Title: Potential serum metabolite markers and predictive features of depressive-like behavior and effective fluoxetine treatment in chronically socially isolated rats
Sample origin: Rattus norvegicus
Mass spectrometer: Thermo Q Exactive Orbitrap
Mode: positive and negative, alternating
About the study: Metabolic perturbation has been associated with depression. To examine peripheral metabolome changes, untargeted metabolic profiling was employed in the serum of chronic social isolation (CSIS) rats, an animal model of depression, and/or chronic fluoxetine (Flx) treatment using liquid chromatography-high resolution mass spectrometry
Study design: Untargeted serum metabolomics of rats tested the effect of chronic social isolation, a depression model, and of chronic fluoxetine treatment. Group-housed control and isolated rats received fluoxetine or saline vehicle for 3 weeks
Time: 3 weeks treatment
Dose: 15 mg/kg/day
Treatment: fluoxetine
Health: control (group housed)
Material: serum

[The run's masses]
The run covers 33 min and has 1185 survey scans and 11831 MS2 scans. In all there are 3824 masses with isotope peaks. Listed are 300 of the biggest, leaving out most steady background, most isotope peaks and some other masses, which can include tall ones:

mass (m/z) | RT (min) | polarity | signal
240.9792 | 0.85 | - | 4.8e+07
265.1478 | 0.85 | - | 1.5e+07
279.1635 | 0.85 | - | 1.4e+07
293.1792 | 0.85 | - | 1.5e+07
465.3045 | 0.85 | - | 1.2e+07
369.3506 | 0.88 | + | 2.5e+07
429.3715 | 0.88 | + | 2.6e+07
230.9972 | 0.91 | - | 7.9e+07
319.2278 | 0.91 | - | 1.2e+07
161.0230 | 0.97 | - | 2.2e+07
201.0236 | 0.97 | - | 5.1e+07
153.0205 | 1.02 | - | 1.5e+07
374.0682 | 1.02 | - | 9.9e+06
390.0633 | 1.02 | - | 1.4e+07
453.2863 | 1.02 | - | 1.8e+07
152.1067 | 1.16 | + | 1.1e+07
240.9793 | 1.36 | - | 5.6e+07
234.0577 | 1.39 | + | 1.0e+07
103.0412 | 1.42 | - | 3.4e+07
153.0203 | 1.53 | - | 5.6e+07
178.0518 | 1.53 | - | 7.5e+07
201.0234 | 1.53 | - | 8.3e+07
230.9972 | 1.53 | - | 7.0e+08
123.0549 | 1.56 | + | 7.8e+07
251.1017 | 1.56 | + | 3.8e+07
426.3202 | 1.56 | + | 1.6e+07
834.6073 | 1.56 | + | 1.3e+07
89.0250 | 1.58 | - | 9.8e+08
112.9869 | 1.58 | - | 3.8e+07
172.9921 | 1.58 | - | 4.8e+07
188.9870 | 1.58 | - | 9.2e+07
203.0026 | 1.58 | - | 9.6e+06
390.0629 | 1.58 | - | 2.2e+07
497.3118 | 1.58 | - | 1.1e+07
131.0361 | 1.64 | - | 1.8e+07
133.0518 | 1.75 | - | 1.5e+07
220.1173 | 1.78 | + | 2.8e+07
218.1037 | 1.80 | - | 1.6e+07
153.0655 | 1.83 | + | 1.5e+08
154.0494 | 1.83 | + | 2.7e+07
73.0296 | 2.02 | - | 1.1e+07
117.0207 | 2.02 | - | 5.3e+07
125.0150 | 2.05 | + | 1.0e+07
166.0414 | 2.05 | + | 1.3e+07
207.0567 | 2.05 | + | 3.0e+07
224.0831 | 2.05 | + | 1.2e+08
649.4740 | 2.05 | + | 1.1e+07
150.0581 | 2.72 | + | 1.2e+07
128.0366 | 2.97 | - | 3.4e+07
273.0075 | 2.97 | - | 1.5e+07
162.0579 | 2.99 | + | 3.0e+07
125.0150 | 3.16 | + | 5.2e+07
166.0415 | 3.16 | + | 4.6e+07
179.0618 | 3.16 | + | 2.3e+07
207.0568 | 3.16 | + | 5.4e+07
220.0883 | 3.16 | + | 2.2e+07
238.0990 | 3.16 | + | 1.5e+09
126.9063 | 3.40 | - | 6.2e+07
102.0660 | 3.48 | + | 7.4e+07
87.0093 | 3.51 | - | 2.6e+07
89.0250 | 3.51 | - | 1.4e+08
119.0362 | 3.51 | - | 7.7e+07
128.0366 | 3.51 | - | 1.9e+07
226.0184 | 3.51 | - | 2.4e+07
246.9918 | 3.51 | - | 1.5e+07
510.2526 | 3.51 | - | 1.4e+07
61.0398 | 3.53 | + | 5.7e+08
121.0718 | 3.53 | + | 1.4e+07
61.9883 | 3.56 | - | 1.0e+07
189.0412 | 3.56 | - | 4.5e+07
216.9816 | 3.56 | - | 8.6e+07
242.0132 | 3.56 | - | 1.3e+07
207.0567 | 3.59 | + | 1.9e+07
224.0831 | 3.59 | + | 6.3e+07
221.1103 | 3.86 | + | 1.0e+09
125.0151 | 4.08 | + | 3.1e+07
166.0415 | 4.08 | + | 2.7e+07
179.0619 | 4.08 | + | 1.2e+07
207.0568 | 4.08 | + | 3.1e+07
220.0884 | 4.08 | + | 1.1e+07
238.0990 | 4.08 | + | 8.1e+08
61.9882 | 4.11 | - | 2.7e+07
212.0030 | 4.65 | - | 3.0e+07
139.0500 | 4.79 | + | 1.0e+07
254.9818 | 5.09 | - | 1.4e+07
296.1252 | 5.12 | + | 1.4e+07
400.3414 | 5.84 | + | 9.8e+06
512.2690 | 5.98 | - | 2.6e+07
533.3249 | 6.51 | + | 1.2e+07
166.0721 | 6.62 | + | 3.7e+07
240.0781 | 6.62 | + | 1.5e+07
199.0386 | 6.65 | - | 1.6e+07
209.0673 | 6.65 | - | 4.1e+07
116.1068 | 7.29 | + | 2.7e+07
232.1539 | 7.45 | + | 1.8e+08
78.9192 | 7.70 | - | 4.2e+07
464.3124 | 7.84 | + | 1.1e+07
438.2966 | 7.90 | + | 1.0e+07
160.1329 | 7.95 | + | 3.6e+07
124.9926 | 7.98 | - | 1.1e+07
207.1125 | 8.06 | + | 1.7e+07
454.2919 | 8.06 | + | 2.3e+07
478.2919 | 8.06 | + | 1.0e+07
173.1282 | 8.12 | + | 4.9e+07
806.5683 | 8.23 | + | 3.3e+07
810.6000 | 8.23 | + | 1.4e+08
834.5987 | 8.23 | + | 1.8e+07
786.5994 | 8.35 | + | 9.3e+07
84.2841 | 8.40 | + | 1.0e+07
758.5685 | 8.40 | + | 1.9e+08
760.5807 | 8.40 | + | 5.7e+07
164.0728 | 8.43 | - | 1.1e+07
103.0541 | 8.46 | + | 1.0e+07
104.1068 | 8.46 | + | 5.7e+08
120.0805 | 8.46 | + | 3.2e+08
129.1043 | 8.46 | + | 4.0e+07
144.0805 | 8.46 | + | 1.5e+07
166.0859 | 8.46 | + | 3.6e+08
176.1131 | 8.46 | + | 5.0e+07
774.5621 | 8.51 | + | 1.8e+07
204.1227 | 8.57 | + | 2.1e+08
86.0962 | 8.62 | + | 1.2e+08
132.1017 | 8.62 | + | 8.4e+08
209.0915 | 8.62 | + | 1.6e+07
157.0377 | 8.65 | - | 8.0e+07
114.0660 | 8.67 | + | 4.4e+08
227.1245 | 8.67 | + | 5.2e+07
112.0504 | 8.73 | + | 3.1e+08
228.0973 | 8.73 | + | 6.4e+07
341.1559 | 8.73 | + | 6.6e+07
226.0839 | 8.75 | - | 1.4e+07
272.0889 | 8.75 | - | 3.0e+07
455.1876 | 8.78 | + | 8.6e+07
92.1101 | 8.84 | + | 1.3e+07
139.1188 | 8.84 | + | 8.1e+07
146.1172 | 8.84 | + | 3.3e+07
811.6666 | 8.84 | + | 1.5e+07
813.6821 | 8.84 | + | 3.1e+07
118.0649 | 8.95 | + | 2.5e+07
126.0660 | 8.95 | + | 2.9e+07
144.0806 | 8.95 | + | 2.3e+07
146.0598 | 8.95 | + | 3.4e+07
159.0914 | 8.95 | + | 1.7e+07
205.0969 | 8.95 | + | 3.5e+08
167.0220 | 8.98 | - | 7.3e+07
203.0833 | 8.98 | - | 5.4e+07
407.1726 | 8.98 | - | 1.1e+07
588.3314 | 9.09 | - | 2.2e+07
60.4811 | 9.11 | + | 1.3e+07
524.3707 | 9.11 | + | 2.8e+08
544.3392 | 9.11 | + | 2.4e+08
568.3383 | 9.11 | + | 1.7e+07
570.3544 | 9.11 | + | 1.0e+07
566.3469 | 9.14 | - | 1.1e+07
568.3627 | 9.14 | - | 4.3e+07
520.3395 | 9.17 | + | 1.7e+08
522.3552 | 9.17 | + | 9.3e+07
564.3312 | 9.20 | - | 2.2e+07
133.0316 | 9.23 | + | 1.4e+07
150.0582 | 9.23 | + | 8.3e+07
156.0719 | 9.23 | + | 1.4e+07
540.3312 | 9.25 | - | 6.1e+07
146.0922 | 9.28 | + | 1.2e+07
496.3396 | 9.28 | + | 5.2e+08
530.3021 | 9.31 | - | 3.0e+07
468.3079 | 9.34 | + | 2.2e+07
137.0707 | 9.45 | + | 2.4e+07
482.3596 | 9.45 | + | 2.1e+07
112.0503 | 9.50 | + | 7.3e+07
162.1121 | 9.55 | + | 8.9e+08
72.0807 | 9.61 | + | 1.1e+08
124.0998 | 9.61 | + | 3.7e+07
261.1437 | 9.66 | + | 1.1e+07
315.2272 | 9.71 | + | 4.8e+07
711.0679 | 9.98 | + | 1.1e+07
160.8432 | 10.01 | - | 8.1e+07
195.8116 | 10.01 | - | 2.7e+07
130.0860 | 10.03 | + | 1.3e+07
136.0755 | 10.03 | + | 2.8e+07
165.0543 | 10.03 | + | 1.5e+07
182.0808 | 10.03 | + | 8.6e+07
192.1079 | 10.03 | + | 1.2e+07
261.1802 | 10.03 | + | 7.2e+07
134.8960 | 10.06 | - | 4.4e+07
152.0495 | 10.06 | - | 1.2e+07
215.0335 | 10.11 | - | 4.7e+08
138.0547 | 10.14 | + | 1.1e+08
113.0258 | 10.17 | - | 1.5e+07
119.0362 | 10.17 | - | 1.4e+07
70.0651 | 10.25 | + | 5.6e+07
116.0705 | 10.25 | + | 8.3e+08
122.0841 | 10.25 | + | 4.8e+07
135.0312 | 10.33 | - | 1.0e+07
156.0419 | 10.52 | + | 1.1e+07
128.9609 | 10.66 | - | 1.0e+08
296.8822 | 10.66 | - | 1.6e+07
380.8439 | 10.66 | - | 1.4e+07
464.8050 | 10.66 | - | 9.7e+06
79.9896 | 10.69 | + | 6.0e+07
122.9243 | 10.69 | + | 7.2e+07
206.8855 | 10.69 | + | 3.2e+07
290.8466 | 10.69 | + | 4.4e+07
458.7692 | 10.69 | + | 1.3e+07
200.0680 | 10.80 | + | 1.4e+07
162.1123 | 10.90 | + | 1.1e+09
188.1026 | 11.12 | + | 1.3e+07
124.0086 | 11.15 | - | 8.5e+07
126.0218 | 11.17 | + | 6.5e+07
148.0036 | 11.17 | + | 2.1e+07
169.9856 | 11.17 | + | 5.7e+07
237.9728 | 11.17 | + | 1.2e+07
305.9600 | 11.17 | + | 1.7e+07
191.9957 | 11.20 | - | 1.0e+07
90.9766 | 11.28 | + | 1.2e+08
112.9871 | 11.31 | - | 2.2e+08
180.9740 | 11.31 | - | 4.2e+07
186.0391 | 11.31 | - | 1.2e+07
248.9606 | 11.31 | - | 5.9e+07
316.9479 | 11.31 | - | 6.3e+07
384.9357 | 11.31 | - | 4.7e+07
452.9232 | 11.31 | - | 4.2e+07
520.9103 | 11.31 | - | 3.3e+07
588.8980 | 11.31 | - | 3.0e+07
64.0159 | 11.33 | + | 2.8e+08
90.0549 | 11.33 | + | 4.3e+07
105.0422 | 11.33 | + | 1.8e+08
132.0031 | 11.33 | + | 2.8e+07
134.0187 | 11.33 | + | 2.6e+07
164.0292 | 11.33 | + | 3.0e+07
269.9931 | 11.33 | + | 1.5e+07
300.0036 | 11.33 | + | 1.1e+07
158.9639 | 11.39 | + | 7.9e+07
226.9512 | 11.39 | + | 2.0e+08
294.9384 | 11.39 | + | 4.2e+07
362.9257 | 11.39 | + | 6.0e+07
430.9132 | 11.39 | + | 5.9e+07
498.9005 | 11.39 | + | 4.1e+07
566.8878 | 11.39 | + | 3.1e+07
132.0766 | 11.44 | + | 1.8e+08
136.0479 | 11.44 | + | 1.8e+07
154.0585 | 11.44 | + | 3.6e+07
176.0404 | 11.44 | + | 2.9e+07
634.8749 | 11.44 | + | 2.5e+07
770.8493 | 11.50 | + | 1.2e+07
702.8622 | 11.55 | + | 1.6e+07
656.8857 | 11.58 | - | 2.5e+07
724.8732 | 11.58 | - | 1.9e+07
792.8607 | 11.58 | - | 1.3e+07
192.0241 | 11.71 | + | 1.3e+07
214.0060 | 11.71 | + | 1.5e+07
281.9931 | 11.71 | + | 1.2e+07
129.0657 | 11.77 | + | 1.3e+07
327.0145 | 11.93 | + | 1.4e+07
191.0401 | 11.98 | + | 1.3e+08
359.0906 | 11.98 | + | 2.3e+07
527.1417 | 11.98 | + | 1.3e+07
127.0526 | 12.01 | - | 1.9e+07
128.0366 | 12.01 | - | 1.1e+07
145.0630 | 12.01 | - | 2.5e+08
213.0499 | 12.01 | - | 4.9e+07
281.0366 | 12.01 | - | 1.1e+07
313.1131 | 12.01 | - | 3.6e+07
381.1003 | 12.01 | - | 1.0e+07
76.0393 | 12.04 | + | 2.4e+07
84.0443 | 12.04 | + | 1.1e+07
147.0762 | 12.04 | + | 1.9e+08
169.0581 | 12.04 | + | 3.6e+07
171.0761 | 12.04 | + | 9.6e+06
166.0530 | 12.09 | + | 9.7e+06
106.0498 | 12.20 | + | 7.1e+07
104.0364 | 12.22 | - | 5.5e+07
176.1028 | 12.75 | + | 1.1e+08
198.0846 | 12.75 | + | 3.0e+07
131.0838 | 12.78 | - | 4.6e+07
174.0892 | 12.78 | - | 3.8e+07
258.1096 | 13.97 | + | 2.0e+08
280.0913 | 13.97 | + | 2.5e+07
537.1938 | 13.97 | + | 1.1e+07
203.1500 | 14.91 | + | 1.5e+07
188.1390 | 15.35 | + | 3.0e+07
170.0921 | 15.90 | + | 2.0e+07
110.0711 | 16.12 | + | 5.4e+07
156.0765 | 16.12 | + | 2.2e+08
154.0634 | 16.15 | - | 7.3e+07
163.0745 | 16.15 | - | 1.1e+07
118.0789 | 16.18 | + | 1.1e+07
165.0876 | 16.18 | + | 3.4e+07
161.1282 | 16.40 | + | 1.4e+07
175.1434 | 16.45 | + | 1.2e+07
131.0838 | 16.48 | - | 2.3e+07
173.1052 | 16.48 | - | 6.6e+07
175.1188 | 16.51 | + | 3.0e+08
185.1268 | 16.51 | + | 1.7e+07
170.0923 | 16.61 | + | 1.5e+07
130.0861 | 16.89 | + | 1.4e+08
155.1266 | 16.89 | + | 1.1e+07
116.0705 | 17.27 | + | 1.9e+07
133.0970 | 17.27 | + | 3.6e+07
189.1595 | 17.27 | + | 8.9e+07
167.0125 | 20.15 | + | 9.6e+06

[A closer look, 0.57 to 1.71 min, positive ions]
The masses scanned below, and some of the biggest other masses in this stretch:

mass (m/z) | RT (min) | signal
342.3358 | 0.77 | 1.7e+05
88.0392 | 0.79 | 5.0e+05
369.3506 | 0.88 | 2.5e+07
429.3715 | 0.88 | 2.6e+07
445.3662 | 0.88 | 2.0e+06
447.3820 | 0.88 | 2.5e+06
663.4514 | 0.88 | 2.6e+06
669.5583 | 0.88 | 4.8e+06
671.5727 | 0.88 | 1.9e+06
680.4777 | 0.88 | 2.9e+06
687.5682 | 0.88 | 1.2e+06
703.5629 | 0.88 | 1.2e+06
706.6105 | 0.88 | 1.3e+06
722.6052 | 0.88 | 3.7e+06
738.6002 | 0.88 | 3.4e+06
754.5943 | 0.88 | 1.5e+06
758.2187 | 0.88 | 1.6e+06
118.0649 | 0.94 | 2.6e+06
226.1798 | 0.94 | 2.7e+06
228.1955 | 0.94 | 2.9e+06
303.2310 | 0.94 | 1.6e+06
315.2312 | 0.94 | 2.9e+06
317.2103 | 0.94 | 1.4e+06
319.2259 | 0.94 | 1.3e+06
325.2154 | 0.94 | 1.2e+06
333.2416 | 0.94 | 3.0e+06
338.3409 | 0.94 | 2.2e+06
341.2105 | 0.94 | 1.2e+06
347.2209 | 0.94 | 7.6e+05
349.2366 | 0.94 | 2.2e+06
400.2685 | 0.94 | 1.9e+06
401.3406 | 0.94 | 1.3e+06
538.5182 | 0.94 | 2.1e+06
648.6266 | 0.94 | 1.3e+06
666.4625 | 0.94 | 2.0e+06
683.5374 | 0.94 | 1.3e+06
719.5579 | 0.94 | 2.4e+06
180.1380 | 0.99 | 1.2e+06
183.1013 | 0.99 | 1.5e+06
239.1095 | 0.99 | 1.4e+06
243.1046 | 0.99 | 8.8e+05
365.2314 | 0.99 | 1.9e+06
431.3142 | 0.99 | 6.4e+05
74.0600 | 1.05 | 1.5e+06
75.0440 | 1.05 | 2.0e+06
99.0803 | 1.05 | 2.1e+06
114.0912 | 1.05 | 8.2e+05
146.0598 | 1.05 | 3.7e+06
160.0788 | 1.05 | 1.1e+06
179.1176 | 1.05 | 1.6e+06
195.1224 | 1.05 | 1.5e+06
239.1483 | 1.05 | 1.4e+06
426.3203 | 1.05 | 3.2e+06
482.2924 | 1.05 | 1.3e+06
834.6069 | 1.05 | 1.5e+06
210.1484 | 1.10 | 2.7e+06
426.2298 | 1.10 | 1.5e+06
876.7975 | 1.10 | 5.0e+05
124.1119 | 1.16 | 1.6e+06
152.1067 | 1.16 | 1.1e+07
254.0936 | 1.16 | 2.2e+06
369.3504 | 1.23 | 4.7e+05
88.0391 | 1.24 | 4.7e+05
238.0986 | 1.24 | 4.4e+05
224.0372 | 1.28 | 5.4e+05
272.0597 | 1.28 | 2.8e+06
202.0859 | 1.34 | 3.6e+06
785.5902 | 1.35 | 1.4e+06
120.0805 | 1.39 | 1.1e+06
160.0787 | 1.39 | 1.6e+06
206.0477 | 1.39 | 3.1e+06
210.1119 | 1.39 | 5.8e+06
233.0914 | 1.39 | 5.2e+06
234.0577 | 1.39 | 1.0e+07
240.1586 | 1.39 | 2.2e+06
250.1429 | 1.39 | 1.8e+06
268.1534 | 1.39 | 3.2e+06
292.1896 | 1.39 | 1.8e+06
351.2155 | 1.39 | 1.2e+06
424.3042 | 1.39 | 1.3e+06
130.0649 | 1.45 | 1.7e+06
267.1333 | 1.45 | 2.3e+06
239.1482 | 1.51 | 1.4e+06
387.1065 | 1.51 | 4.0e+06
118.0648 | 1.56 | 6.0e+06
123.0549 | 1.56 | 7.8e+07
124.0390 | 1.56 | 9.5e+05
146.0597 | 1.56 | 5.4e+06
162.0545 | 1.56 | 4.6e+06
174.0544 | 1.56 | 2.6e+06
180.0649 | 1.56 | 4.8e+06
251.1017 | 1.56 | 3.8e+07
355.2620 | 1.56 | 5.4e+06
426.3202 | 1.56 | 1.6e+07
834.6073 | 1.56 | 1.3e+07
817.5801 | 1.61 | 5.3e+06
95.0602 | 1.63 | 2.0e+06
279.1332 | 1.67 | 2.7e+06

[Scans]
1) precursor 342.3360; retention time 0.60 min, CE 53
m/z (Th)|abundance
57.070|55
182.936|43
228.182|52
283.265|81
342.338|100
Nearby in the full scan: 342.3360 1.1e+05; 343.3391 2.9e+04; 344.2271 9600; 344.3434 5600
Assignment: Composition C21H44NO2+; not identified further.
Peaks:
  57.070: C4H9+
  283.265: C18H35O2+
  342.338: C21H44NO2+ (precursor)

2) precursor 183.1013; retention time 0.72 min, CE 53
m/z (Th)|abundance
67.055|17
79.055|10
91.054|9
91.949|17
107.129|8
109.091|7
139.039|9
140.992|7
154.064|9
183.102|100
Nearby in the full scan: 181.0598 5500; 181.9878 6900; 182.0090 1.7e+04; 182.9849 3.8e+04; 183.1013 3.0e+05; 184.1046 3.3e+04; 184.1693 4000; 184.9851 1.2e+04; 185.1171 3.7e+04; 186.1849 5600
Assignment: Composition C10H15O3+; not identified further.
Peaks:
  67.055: C5H7+
  79.055: C6H7+
  91.054: C7H7+
  139.039: C7H7O3+
  154.064: C8H10O3+•
  183.102: C10H15O3+ (precursor)

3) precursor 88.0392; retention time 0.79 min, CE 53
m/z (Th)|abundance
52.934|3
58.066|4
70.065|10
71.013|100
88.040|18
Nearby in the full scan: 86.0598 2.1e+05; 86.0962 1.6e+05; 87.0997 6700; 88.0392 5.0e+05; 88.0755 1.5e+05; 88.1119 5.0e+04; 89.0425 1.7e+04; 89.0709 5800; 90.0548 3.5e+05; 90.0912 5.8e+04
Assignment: Composition C3H6NO2+; not identified further.
Peaks:
  71.013: C3H3O2+
  88.040: C3H6NO2+ (precursor)

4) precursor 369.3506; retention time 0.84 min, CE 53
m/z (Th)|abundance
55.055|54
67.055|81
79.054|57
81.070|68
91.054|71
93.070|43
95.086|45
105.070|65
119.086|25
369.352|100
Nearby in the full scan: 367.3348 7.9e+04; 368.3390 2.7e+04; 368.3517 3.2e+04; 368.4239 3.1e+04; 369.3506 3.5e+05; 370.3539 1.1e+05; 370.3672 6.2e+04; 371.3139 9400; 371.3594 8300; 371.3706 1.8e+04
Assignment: Composition C27H45+; not identified further.
Peaks:
  55.055: C4H7+
  67.055: C5H7+
  79.054: C6H7+
  81.070: C6H9+
  91.054: C7H7+
  93.070: C7H9+
  95.086: C7H11+
  105.070: C8H9+
  119.086: C9H11+
  369.352: C27H45+ (precursor)

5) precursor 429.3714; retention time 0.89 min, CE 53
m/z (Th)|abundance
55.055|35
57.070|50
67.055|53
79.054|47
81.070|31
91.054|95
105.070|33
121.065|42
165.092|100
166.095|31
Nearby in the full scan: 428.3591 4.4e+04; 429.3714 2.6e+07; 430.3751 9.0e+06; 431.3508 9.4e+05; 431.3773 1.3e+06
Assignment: Composition C29H49O2+; not identified further.
Ranked candidates for C29H48O2 [M+H]+:
  Cc1c(C)c2c(c(C)c1O)C=CC(C)(CCCC(C)CCCC(C)CCCC(C)C)O2 0.36
  CC(=CCC1=C(C)C(=O)C(C)=C(C)C1=O)CCCC(C)CCCC(C)CCCC(C)C 0.10
  something else 0.54
Peaks:
  55.055: C4H7+
  57.070: C4H9+
  67.055: C5H7+
  79.054: C6H7+
  81.070: C6H9+
  91.054: C7H7+
  105.070: C8H9+
  121.065: C8H9O+
  165.092: C10H13O2+

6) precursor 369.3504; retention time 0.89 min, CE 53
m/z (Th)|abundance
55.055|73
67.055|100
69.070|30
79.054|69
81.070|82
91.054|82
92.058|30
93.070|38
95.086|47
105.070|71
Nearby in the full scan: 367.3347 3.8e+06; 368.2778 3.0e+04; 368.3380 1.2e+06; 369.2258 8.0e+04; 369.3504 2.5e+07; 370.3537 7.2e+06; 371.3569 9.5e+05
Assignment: Composition C27H45+; not identified further. Likely class: Steroids and steroid derivatives. This scan alone may not settle the call.
Ranked candidates:
  5alpha-cholest-7-en-3beta-ol, CC(C)CCCC(C)C1CCC2C3=CCC4CC(O)CCC4(C)C3CCC21C as [M+H-H2O]+ 0.11
  CC(C)CCCC(C)C1CCC2C3CCC4CC(O)(O)CCC4(C)C3CCC12C as [M+H-2H2O]+ 0.06
  5-beta-cholestan-3-beta,6-beta-diol, CC(C)CCCC(C)C1CCC2C3CC(O)C4CC(O)CCC4(C)C3CCC12C as [M+H-2H2O]+ 0.04
  something else 0.79
Peaks:
  55.055: C4H7+
  67.055: C5H7+
  69.070: C5H9+
  79.054: C6H7+
  81.070: C6H9+
  91.054: C7H7+
  93.070: C7H9+
  95.086: C7H11+
  105.070: C8H9+

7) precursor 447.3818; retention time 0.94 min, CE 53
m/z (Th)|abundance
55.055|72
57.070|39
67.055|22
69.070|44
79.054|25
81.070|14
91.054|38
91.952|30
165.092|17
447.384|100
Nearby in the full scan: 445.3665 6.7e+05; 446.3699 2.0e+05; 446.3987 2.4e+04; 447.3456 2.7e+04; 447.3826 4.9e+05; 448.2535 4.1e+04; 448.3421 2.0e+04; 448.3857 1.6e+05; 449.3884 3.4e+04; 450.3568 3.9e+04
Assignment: Composition C29H51O3+; not identified further. Likely class: Prenol lipids.
Peaks:
  55.055: C4H7+
  57.070: C4H9+
  67.055: C5H7+
  69.070: C5H9+
  79.054: C6H7+
  81.070: C6H9+
  91.054: C7H7+
  165.092: C10H13O2+
  447.384: C29H51O3+ (precursor)

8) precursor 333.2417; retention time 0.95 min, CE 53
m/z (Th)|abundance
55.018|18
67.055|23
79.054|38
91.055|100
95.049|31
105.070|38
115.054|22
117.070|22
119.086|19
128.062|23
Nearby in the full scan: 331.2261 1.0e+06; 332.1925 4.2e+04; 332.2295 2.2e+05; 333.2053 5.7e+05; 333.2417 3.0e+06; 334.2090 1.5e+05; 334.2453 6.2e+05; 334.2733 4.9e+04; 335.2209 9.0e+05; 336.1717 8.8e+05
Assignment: Level 3: related to the [M+H]+ ion of Corticosterone, CC12CCC(=O)C=C1CCC1C2C(O)CC2(C)C(C(=O)CO)CCC12, with +H2 -O (-13.9793 Da). Ion C21H33O3+, neutral C21H32O3. Most simply a carbonyl reduced to CH2, position undetermined. The formula is firmer than the structure.
Peaks:
  55.018: C3H3O+
  67.055: C5H7+
  79.054: C6H7+
  91.055: C7H7+
  95.049: C6H7O+
  105.070: C8H9+
  115.054: C9H7+
  117.070: C9H9+
  119.086: C9H11+
  128.062: C10H8+•

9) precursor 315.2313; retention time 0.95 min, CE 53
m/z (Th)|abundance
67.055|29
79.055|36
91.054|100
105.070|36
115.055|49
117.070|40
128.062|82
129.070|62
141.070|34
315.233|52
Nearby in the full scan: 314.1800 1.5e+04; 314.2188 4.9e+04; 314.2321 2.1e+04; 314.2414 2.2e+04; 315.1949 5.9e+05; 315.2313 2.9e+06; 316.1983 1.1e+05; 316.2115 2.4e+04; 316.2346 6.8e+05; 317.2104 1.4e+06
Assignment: Appears at about the same time as scan 8, and the two masses fit one molecule, C21H32O3, as [M+H]+ there and [M+H-H2O]+ here. So this ion is probably C21H31O2+.
Peaks:
  67.055: C5H7+
  79.055: C6H7+
  91.054: C7H7+
  105.070: C8H9+
  115.055: C9H7+
  117.070: C9H9+
  128.062: C10H8+•
  129.070: C10H9+
  141.070: C11H9+
  315.233: C21H31O2+ (precursor)

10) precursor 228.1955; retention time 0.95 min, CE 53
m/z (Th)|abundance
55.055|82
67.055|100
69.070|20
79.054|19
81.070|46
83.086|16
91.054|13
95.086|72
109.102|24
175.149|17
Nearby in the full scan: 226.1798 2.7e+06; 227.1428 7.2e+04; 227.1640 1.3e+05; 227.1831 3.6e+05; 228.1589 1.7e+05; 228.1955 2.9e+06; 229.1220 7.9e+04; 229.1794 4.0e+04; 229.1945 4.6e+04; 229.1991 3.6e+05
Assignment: Composition C13H26NO2+; not identified further.
Peaks:
  55.055: C4H7+
  67.055: C5H7+
  69.070: C5H9+
  79.054: C6H7+
  81.070: C6H9+
  83.086: C6H11+
  91.054: C7H7+
  95.086: C7H11+
  109.102: C8H13+
  175.149: C13H19+

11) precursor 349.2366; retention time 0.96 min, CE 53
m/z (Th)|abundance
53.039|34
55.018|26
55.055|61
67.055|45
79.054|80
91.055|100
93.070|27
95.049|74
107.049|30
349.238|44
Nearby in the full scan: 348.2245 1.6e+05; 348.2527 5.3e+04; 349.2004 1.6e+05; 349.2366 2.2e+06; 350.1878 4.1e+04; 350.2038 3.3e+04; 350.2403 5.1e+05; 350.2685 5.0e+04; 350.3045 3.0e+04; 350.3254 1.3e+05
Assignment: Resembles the [M+H]+ spectrum of Oxandrolone (CC12COC(=O)CC1CCC1C2CCC2(C)C1CCC2(C)O, m/z 307.2268); the precursor differs by +C2H2O. Likely C21H32O4, observed as [M+H]+. Treat the relationship as a lead only.
Peaks:
  53.039: C4H5+
  55.018: C3H3O+
  55.055: C4H7+
  67.055: C5H7+
  79.054: C6H7+
  91.055: C7H7+
  93.070: C7H9+
  95.049: C6H7O+
  107.049: C7H7O+
  349.238: C21H33O4+ (precursor)

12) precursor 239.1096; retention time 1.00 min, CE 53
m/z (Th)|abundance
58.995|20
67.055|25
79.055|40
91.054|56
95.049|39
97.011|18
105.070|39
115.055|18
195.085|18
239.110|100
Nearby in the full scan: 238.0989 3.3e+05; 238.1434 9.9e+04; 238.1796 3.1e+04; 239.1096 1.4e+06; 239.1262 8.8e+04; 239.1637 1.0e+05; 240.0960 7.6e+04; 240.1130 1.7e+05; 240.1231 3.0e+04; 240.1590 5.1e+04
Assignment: Precursor ion composition C13H19O2S+; no structure assigned.
Peaks:
  58.995: C2H3S+
  67.055: C5H7+
  79.055: C6H7+
  91.054: C7H7+
  95.049: C6H7O+
  97.011: C5H5S+
  105.070: C8H9+
  115.055: C9H7+
  195.085: C11H15OS+
  239.110: C13H19O2S+ (precursor)

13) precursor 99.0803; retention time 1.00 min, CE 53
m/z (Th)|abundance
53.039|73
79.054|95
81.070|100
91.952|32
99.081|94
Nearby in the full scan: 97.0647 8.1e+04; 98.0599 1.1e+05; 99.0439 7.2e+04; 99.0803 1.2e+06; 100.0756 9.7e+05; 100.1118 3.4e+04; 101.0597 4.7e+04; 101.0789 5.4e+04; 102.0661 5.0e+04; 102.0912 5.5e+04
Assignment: Likely formula C6H10O ([M+H]+, ion C6H11O+).
Ranked candidates for C6H10O [M+H]+:
  Methylpentynol, C#CC(C)(O)CC 0.49
  2-methylpent-4-yn-2-ol, C#CCC(C)(C)O 0.04
  something else 0.47
Peaks:
  53.039: C4H5+
  81.070: C6H9+
  99.081: C6H11O+ (precursor)

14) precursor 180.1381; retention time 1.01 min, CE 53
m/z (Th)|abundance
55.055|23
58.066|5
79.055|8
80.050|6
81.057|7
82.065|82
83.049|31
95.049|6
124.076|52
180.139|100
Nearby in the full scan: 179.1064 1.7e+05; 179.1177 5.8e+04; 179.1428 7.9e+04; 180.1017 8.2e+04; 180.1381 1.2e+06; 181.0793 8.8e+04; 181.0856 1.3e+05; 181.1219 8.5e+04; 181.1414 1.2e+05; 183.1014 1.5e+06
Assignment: Composition C11H18NO+; not identified further.
Peaks:
  55.055: C4H7+
  58.066: C3H8N+
  79.055: C6H7+
  80.050: C5H6N+
  82.065: C5H8N+
  83.049: C5H7O+
  95.049: C6H7O+
  124.076: C7H10NO+
  180.139: C11H18NO+ (precursor)

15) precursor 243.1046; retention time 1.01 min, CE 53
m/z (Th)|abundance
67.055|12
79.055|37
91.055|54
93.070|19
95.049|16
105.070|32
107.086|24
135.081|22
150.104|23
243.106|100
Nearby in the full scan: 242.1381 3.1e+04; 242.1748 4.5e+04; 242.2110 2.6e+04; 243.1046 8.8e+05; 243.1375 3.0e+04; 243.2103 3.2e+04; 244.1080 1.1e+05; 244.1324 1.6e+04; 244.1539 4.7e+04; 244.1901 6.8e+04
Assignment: Likely formula C12H18O3S ([M+H]+, ion C12H19O3S+).
Peaks:
  67.055: C5H7+
  79.055: C6H7+
  91.055: C7H7+
  93.070: C7H9+
  95.049: C6H7O+
  105.070: C8H9+
  107.086: C8H11+
  135.081: C9H11O+
  150.104: C10H14O+•
  243.106: C12H19O3S+ (precursor)

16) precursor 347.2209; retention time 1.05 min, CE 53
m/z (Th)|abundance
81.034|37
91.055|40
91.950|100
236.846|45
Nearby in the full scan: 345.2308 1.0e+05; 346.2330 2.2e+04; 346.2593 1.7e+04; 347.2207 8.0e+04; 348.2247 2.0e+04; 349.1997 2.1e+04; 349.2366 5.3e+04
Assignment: Ion formula probably C21H31O4+. Much of the strong signal is not assigned to this ion.

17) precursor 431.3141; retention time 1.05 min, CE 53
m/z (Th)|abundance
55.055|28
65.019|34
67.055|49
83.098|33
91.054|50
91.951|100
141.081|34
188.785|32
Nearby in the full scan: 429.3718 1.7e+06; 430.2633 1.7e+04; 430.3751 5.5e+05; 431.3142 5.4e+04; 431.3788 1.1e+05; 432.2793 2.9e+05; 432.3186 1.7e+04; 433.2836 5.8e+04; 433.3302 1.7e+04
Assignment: Composition C27H43O4+; not identified further. This scan alone may not settle the call. Much of the strong signal is not assigned to this ion. The spectrum may be mixed.

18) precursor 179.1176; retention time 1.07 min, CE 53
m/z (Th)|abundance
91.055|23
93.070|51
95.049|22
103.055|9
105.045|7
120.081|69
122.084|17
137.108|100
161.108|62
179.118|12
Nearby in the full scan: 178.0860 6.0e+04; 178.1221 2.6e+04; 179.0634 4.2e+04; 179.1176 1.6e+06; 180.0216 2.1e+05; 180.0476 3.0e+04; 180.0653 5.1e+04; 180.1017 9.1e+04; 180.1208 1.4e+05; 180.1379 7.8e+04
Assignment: Composition C10H15N2O+; not identified further. Likely class: Benzene and substituted derivatives.
Peaks:
  91.055: C7H7+
  93.070: C7H9+
  95.049: C6H7O+
  103.055: C8H7+
  105.045: C6H5N2+
  120.081: C8H10N+
  137.108: C8H13N2+
  161.108: C10H13N2+
  179.118: C10H15N2O+ (precursor)

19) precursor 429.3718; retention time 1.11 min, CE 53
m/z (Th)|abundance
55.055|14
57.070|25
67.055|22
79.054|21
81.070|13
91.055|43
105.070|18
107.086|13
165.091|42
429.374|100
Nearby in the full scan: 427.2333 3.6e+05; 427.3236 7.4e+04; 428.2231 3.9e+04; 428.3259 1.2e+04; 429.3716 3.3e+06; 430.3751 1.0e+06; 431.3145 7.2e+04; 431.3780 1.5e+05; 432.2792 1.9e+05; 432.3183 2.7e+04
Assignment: Composition C29H49O2+; not identified further.
Peaks:
  55.055: C4H7+
  57.070: C4H9+
  67.055: C5H7+
  79.054: C6H7+
  81.070: C6H9+
  91.055: C7H7+
  105.070: C8H9+
  107.086: C8H11+
  165.091: C10H13O2+
  429.374: C29H49O2+ (precursor)

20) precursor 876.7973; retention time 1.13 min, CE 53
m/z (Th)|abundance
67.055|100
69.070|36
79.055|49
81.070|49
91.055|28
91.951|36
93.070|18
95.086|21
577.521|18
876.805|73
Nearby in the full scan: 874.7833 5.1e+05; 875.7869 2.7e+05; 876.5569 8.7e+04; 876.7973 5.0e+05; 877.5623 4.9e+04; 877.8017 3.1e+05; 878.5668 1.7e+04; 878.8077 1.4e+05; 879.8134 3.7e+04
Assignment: Not annotated.

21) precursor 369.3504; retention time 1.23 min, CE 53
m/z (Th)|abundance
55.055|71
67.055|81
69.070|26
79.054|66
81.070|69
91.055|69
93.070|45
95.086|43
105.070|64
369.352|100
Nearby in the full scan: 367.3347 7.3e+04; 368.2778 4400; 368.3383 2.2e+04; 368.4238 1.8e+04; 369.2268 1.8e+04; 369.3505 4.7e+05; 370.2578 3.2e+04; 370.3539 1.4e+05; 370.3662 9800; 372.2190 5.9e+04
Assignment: Composition C27H45+; not identified further.
Peaks:
  55.055: C4H7+
  67.055: C5H7+
  69.070: C5H9+
  79.054: C6H7+
  81.070: C6H9+
  91.055: C7H7+
  93.070: C7H9+
  95.086: C7H11+
  105.070: C8H9+
  369.352: C27H45+ (precursor)

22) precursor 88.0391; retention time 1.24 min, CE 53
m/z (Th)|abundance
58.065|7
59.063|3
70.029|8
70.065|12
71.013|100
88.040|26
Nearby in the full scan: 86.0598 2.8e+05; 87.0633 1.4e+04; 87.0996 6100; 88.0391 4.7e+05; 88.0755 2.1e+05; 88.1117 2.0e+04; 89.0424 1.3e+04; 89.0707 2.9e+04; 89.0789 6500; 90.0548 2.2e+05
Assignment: Composition C3H6NO2+; not identified further.
Peaks:
  70.029: C3H4NO+
  71.013: C3H3O2+
  88.040: C3H6NO2+ (precursor)

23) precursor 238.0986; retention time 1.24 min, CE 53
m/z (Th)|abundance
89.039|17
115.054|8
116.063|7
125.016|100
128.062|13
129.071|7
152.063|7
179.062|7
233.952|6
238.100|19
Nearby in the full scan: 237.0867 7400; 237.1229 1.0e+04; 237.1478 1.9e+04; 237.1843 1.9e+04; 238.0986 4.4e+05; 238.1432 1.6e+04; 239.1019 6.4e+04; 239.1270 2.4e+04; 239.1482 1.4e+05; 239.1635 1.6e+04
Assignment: Composition C13H17ClNO+; not identified further. Likely class: Benzene and substituted derivatives.
Peaks:
  89.039: C7H5+
  115.054: C9H7+
  125.016: C7H6Cl+
  128.062: C10H8+•
  129.071: C10H9+
  179.062: C11H12Cl+
  238.100: C13H17ClNO+ (precursor)

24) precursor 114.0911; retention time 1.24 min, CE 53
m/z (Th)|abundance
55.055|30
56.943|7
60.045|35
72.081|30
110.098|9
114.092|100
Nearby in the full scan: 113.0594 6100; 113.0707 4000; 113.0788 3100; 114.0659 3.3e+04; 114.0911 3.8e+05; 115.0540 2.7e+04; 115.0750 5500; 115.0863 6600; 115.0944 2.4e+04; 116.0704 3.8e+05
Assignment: Composition C6H12NO+; not identified further.
Ranked candidates for C6H11NO [M+H]+:
  N-acetylpyrrolidine, CC(=O)N1CCCC1 0.06
  N-but-3-en-2-ylacetamide, C=CC(C)NC(C)=O 0.03
  4,4-dimethyl-2-methylidene-1,3-oxazolidine, C=C1NC(C)(C)CO1 0.03
  N-(2-methylprop-2-enyl)acetamide, C=C(C)CNC(C)=O 0.03
  something else 0.85
Peaks:
  55.055: C4H7+
  60.045: C2H6NO+
  72.081: C4H10N+
  114.092: C6H12NO+ (precursor)

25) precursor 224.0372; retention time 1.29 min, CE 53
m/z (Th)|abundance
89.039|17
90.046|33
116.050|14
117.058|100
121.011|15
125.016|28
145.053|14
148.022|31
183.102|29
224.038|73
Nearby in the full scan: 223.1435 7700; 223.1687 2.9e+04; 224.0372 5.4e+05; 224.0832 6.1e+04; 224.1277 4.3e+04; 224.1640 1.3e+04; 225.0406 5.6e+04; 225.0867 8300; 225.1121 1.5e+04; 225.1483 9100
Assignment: Ion formula probably C10H10NO3S+.
Ranked candidates for C10H9NO3S [M+H]+:
  2-methylsulfonyl-1H-indole-3-carbaldehyde, CS(=O)(=O)c1[nH]c2ccccc2c1C=O 0.33
  3-methylsulfonyl-1H-quinolin-4-one, CS(=O)(=O)c1c[nH]c2ccccc2c1=O 0.23
  something else 0.44
Peaks:
  89.039: C7H5+
  90.046: C7H6+•
  116.050: C8H6N+
  117.058: C8H7N+•
  121.011: C7H5S+
  145.053: C9H7NO+•
  148.022: C8H6NS+
  224.038: C10H10NO3S+ (precursor)

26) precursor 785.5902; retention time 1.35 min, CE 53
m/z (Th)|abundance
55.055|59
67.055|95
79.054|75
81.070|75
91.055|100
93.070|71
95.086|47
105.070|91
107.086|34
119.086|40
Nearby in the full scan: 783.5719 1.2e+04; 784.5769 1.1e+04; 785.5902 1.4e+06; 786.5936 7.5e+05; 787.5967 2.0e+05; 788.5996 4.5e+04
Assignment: Ion formula probably C48H81O8+.
Ranked candidates for C24H40O4 [2M+H]+:
  Hyodeoxycholic acid, CC(CCC(=O)O)C1CCC2C3CC(O)C4CC(O)CCC4(C)C3CCC12C 0.10
  ChenoDeoxyCholic acid, CC(CCC(=O)O)C1CCC2C3C(O)CC4CC(O)CCC4(C)C3CCC12C 0.09
  CC(CCC(=O)O)C1CCC2C3CCC4CC(O)CCC4(C)C3C(O)CC12C 0.06
  3beta,4beta-Dihydroxy-5beta-cholan-24-oic acid, CC(CCC(=O)O)C1CCC2C3CCC4C(O)C(O)CCC4(C)C3CCC12C 0.04
  something else 0.71
Peaks:
  55.055: C4H7+
  67.055: C5H7+
  79.054: C6H7+
  81.070: C6H9+
  91.055: C7H7+
  93.070: C7H9+
  95.086: C7H11+
  105.070: C8H9+
  107.086: C8H11+
  119.086: C9H11+

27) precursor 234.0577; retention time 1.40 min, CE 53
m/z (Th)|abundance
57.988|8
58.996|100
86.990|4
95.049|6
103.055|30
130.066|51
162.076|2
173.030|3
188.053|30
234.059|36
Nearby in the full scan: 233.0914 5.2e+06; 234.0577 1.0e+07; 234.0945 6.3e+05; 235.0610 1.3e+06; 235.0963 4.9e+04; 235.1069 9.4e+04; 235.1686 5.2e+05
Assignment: Composition C12H12NO2S+; not identified further.
Peaks:
  58.996: C2H3S+
  95.049: C6H7O+
  103.055: C8H7+
  130.066: C9H8N+
  188.053: C11H10NS+
  234.059: C12H12NO2S+ (precursor)

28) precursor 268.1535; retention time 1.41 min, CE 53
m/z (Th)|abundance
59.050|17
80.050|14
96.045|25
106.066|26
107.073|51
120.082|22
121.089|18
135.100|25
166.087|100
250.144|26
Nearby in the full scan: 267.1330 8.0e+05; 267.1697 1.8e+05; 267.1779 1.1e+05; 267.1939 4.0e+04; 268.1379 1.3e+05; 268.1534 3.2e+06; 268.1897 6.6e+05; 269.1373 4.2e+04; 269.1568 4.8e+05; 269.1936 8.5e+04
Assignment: Best formula C14H21NO4 as [M+H]+; not identified further.
Peaks:
  59.050: C3H7O+
  80.050: C5H6N+
  96.045: C5H6NO+
  106.066: C7H8N+
  107.073: C7H9N+•
  120.082: C8H10N+
  121.089: C8H11N+•
  166.087: C9H12NO2+
  250.144: C14H20NO3+

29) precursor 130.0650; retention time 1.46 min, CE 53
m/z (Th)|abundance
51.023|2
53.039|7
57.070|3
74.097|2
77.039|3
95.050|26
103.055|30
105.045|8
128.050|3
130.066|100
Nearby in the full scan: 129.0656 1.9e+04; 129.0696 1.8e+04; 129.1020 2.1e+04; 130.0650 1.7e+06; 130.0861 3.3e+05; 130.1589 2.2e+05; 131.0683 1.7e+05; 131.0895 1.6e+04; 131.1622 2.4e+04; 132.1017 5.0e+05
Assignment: Composition C9H8N+; not identified further.
Peaks:
  51.023: C4H3+
  53.039: C4H5+
  77.039: C6H5+
  103.055: C8H7+
  130.066: C9H8N+ (precursor)

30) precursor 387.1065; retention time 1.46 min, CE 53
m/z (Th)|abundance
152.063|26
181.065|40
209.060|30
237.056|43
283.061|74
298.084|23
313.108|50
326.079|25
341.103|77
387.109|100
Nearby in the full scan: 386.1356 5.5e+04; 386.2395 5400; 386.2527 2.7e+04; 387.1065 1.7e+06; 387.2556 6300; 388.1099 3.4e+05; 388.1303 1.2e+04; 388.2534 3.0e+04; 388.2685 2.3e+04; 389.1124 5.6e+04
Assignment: Likely formula C20H18O8 ([M+H]+, ion C20H19O8+).
Peaks:
  152.063: C12H8+•
  181.065: C13H9O+
  209.060: C14H9O2+
  237.056: C15H9O3+
  283.061: C16H11O5+
  298.084: C17H14O5+•
  313.108: C18H17O5+
  326.079: C18H14O6+•
  341.103: C19H17O6+
  387.109: C20H19O8+ (precursor)

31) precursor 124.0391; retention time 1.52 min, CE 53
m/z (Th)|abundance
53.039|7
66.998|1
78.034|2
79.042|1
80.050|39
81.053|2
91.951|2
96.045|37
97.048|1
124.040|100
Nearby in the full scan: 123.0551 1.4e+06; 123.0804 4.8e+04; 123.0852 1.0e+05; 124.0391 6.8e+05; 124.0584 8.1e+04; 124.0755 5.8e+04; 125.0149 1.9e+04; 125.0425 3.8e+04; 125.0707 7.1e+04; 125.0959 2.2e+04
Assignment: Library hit: nicotinic acid; C6H5NO2; [M+H]+; c1cncc(C(=O)O)c1. Ambiguous: Isonicotinic acid (O=C(O)c1ccncc1) fits too. Class: Organoheterocyclic compounds > Pyridines and derivatives.
Peaks:
  53.039: C4H5+
  78.034: C5H4N+
  80.050: C5H6N+
  96.045: C5H6NO+
  124.040: C6H6NO2+ (precursor)

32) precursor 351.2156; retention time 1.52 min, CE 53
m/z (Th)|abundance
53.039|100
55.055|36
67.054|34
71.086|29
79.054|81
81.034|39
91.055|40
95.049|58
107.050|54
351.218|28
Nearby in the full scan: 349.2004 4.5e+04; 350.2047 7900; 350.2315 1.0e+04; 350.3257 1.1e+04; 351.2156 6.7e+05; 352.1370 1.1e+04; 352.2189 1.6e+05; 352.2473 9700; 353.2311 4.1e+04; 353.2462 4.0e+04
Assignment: Composition C20H31O5+; not identified further.
Peaks:
  53.039: C4H5+
  55.055: C4H7+
  67.054: C5H7+
  71.086: C5H11+
  79.054: C6H7+
  81.034: C5H5O+
  91.055: C7H7+
  95.049: C6H7O+
  107.050: C7H7O+
  351.218: C20H31O5+ (precursor)

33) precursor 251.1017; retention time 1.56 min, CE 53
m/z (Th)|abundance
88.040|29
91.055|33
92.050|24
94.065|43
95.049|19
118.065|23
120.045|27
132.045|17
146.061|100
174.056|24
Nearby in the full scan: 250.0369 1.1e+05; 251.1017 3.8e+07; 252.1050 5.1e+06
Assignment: Level 3: C12H14N2O4 | [M+H]+ | CC(=O)NC(CC(=O)c1ccccc1N)C(=O)O or isomer.
Peaks:
  88.040: C3H6NO2+
  91.055: C7H7+
  94.065: C6H8N+
  95.049: C6H7O+
  120.045: C7H6NO+
  132.045: C8H6NO+
  146.061: C9H8NO+
  174.056: C10H8NO2+

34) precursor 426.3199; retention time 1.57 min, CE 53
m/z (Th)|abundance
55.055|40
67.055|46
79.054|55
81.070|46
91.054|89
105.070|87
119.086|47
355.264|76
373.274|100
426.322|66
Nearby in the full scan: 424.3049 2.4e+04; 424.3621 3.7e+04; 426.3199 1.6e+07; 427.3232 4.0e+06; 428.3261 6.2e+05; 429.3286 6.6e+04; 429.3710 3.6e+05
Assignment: Neutral formula C24H40O5 ([M+NH4]+); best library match cholic acid, SMILES C1C(O)CCC2(C)C1CC(O)C1C2CC(O)C2(C)C(C(C)CCC(=O)O)CCC12. Class: Lipids and lipid-like molecules / Steroids and steroid derivatives.
Peaks:
  55.055: C4H7+
  67.055: C5H7+
  79.054: C6H7+
  81.070: C6H9+
  91.054: C7H7+
  105.070: C8H9+
  119.086: C9H11+
  355.264: C24H35O2+
  373.274: C24H37O3+
  426.322: C24H44NO5+ (precursor)

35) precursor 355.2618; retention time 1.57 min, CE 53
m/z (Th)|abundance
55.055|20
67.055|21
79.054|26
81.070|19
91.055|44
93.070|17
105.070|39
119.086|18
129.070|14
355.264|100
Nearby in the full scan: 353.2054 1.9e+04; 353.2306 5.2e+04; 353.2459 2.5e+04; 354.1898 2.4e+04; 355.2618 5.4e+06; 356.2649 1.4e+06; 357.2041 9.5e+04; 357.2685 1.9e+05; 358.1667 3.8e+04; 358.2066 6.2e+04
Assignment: Composition C24H35O2+; not identified further. Likely class: Steroids and steroid derivatives.
Peaks:
  55.055: C4H7+
  67.055: C5H7+
  79.054: C6H7+
  81.070: C6H9+
  91.055: C7H7+
  93.070: C7H9+
  105.070: C8H9+
  119.086: C9H11+
  129.070: C10H9+
  355.264: C24H35O2+ (precursor)

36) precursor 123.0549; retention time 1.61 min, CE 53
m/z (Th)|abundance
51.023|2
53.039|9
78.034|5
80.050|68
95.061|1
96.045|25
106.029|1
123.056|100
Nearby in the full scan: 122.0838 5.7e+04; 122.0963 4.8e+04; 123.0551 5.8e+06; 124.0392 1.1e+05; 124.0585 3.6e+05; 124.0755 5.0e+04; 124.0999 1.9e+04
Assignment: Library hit: Nicotinamide; C6H6N2O; [M+H]+; NC(=O)c1cccnc1. Compound class: Pyridines and derivatives.
Peaks:
  53.039: C4H5+
  78.034: C5H4N+
  80.050: C5H6N+
  96.045: C5H6NO+
  106.029: C6H4NO+
  123.056: C6H7N2O+ (precursor)

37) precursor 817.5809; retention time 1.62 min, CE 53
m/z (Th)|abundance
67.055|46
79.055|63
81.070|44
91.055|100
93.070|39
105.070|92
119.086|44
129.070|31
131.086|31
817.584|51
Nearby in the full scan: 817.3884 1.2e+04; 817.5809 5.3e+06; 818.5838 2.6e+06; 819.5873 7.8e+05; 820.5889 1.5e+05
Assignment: Composition C48H81O10+; not identified further.
Ranked candidates for C24H40O5 [2M+H]+:
  cholic acid, CC(CCC(=O)O)C1CCC2C3C(O)CC4CC(O)CCC4(C)C3CC(O)C12C 0.17
  1,3,12-Trihydroxycholan-24-oic acid, CC(CCC(=O)O)C1CCC2C3CCC4CC(O)CC(O)C4(C)C3CC(O)C12C 0.11
  6a,12a-Dihydroxylithocholic acid, CC(CCC(=O)O)C1CCC2C3CC(O)C4CC(O)CCC4(C)C3CC(O)C12C 0.08
  Cygnocholic acid, CC(CCC(=O)O)C1CC(O)C2C3C(O)CC4CC(O)CCC4(C)C3CCC12C 0.07
  1beta,3alpha,7alpha-Trihydroxy-5beta-cholan-24-oic Acid, CC(CCC(=O)O)C1CCC2C3C(O)CC4CC(O)CC(O)C4(C)C3CCC12C 0.07
  something else 0.50
Peaks:
  67.055: C5H7+
  79.055: C6H7+
  81.070: C6H9+
  91.055: C7H7+
  93.070: C7H9+
  105.070: C8H9+
  119.086: C9H11+
  129.070: C10H9+
  131.086: C10H11+
  817.584: C48H81O10+ (precursor)

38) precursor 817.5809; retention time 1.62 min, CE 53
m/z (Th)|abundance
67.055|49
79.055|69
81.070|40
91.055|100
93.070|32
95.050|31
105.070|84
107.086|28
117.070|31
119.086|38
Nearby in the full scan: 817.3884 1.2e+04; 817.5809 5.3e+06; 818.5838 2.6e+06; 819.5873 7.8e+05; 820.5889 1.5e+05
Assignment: Composition C48H81O10+; not identified further.
Ranked candidates for C24H40O5 [2M+H]+:
  cholic acid, CC(CCC(=O)O)C1CCC2C3C(O)CC4CC(O)CCC4(C)C3CC(O)C12C 0.17
  1,3,12-Trihydroxycholan-24-oic acid, CC(CCC(=O)O)C1CCC2C3CCC4CC(O)CC(O)C4(C)C3CC(O)C12C 0.11
  6a,12a-Dihydroxylithocholic acid, CC(CCC(=O)O)C1CCC2C3CC(O)C4CC(O)CCC4(C)C3CC(O)C12C 0.08
  Cygnocholic acid, CC(CCC(=O)O)C1CC(O)C2C3C(O)CC4CC(O)CCC4(C)C3CCC12C 0.07
  1beta,3alpha,7alpha-Trihydroxy-5beta-cholan-24-oic Acid, CC(CCC(=O)O)C1CCC2C3C(O)CC4CC(O)CC(O)C4(C)C3CCC12C 0.07
  something else 0.50
Peaks:
  67.055: C5H7+
  79.055: C6H7+
  81.070: C6H9+
  91.055: C7H7+
  93.070: C7H9+
  95.050: C6H7O+
  105.070: C8H9+
  107.086: C8H11+
  117.070: C9H9+
  119.086: C9H11+

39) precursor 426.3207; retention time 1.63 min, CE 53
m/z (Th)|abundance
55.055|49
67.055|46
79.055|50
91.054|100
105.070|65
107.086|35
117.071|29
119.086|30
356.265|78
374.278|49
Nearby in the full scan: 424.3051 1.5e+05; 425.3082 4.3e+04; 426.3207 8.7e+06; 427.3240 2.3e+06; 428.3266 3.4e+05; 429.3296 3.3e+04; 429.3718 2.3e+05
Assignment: Composition C24H44NO5+; not identified further.
Peaks:
  55.055: C4H7+
  67.055: C5H7+
  79.055: C6H7+
  91.054: C7H7+
  105.070: C8H9+
  107.086: C8H11+
  117.071: C9H9+
  119.086: C9H11+

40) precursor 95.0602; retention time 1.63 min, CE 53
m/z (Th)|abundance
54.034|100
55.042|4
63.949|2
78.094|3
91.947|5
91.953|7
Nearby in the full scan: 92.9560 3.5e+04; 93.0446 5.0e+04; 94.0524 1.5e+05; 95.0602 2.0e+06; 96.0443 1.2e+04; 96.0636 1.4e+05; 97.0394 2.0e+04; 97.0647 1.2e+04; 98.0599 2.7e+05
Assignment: Composition C5H7N2+; not identified further.
Peaks:
  54.034: C3H4N+

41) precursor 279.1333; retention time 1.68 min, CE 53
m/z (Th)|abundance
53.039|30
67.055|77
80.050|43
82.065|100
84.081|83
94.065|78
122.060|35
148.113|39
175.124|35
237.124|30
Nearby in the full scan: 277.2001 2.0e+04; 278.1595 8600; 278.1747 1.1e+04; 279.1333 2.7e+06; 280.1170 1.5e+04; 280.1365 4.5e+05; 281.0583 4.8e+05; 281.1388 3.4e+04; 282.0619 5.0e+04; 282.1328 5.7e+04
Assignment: Composition C14H19N2O4+; not identified further. This ion alone may not settle the call.
Peaks:
  53.039: C4H5+
  67.055: C5H7+
  80.050: C5H6N+
  82.065: C5H8N+
  84.081: C5H10N+
  94.065: C6H8N+
  122.060: C7H8NO+
  148.113: C10H14N+
  175.124: C11H15N2+
  237.124: C12H17N2O3+

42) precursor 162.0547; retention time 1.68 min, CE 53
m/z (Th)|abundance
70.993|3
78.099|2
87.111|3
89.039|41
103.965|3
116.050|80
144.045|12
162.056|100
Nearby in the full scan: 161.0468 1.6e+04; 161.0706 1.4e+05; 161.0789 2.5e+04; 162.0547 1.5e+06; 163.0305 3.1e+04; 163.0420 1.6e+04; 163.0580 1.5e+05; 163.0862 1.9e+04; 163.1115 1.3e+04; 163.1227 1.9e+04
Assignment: Composition C9H8NO2+; not identified further. Likely class: Quinolines and derivatives.
Peaks:
  89.039: C7H5+
  116.050: C8H6N+
  144.045: C9H6NO+
  162.056: C9H8NO2+ (precursor)

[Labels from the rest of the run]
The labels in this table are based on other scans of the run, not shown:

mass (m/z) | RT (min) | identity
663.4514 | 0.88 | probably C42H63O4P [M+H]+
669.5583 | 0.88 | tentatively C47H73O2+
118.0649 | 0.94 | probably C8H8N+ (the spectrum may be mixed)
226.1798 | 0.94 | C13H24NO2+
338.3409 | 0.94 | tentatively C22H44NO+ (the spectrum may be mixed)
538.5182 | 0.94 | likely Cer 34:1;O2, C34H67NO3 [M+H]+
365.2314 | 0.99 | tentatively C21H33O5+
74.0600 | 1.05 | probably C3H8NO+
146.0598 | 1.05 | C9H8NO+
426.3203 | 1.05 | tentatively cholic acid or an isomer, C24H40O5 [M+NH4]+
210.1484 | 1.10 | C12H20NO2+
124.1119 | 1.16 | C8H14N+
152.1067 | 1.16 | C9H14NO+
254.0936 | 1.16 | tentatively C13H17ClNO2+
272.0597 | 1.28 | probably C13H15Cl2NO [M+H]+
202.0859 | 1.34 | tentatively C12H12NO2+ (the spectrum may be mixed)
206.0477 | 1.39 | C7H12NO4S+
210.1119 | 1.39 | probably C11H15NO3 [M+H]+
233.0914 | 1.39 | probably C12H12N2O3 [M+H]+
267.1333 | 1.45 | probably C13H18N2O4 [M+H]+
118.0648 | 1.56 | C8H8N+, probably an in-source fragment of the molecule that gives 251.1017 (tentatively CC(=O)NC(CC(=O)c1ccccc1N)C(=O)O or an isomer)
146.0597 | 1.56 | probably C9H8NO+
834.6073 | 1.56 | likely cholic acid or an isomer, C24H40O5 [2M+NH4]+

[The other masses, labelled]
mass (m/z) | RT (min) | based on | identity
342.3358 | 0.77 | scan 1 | C21H44NO2+
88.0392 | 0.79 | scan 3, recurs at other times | C3H6NO2+ (perhaps background, or a peak's tail)
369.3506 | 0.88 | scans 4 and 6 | C27H45+
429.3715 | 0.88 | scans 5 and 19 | C29H49O2+
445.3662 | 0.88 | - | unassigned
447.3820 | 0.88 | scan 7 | C29H51O3+
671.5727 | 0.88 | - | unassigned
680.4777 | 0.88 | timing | probably [M+NH4]+ of the molecule that gives 663.4514 (C42H63O4P)
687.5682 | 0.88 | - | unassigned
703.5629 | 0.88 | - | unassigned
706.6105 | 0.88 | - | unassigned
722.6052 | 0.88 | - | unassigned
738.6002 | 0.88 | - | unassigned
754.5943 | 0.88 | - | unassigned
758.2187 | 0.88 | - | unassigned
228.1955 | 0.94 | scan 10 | C13H26NO2+
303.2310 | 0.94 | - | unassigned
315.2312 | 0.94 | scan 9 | C21H31O2+
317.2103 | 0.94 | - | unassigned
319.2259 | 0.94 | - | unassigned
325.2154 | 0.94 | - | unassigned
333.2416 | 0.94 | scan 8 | probably C21H32O3 [M+H]+
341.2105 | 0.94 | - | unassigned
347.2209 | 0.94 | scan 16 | tentatively C21H31O4+ (the spectrum may be mixed)
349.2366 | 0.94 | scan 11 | probably C21H32O4 [M+H]+
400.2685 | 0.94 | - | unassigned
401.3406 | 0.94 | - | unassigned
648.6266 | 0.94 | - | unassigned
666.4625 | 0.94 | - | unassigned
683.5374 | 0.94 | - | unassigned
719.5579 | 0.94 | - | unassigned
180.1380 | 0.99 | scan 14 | C11H18NO+
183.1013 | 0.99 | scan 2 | C10H15O3+
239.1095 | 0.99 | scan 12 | C13H19O2S+
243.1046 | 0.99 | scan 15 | probably C12H18O3S [M+H]+
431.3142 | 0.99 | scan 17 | probably C27H43O4+ (the spectrum may be mixed)
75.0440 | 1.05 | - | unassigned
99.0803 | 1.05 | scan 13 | probably C6H10O [M+H]+
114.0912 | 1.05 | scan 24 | C6H12NO+
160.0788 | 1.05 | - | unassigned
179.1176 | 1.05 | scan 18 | C10H15N2O+
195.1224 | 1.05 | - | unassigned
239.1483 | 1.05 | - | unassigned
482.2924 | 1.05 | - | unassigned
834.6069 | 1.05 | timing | probably [2M+NH4]+ of the molecule that gives 426.3203 (tentatively cholic acid or an isomer)
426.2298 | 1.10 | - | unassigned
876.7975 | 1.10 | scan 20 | unassigned
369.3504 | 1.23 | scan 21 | C27H45+
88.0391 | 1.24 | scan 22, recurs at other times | C3H6NO2+ (perhaps background, or a peak's tail)
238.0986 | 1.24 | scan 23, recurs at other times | C13H17ClNO+ (perhaps background, or a peak's tail)
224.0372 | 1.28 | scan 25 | tentatively C10H10NO3S+
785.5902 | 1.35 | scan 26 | tentatively C48H81O8+
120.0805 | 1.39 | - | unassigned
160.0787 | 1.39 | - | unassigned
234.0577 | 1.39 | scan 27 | C12H12NO2S+
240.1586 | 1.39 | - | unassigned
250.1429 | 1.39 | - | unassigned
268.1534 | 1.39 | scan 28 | probably C14H21NO4 [M+H]+
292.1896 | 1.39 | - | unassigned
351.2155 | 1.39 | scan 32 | C20H31O5+
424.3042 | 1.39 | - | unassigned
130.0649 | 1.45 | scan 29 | C9H8N+
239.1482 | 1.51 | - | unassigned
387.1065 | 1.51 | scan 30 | probably C20H18O8 [M+H]+
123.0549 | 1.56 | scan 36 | putatively Nicotinamide, C6H6N2O [M+H]+
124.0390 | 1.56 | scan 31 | putatively nicotinic acid or an isomer, C6H5NO2 [M+H]+
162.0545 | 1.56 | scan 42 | C9H8NO2+
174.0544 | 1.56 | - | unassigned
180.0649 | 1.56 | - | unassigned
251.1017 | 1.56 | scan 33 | tentatively CC(=O)NC(CC(=O)c1ccccc1N)C(=O)O or an isomer, C12H14N2O4 [M+H]+
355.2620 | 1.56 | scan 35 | C24H35O2+
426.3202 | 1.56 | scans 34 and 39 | putatively cholic acid, C24H40O5 [M+NH4]+
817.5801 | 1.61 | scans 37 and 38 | C48H81O10+
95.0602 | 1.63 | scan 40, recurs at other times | C5H7N2+ (perhaps background, or a peak's tail)
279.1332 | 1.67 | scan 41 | probably C14H19N2O4+

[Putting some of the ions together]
- At 0.88 min, 2 masses probably come from one molecule, C42H63O4P: 663.4514 [M+H]+ and 680.4777 [M+NH4]+.
- At 1.05 min, 2 masses probably come from one molecule, tentatively cholic acid or an isomer (C24H40O5): 426.3203 [M+NH4]+ and 834.6069 [2M+NH4]+.
- At 1.56 min, 2 masses probably come from one molecule, tentatively CC(=O)NC(CC(=O)c1ccccc1N)C(=O)O or an isomer (C12H14N2O4): 251.1017 [M+H]+ and 118.0648 fragment.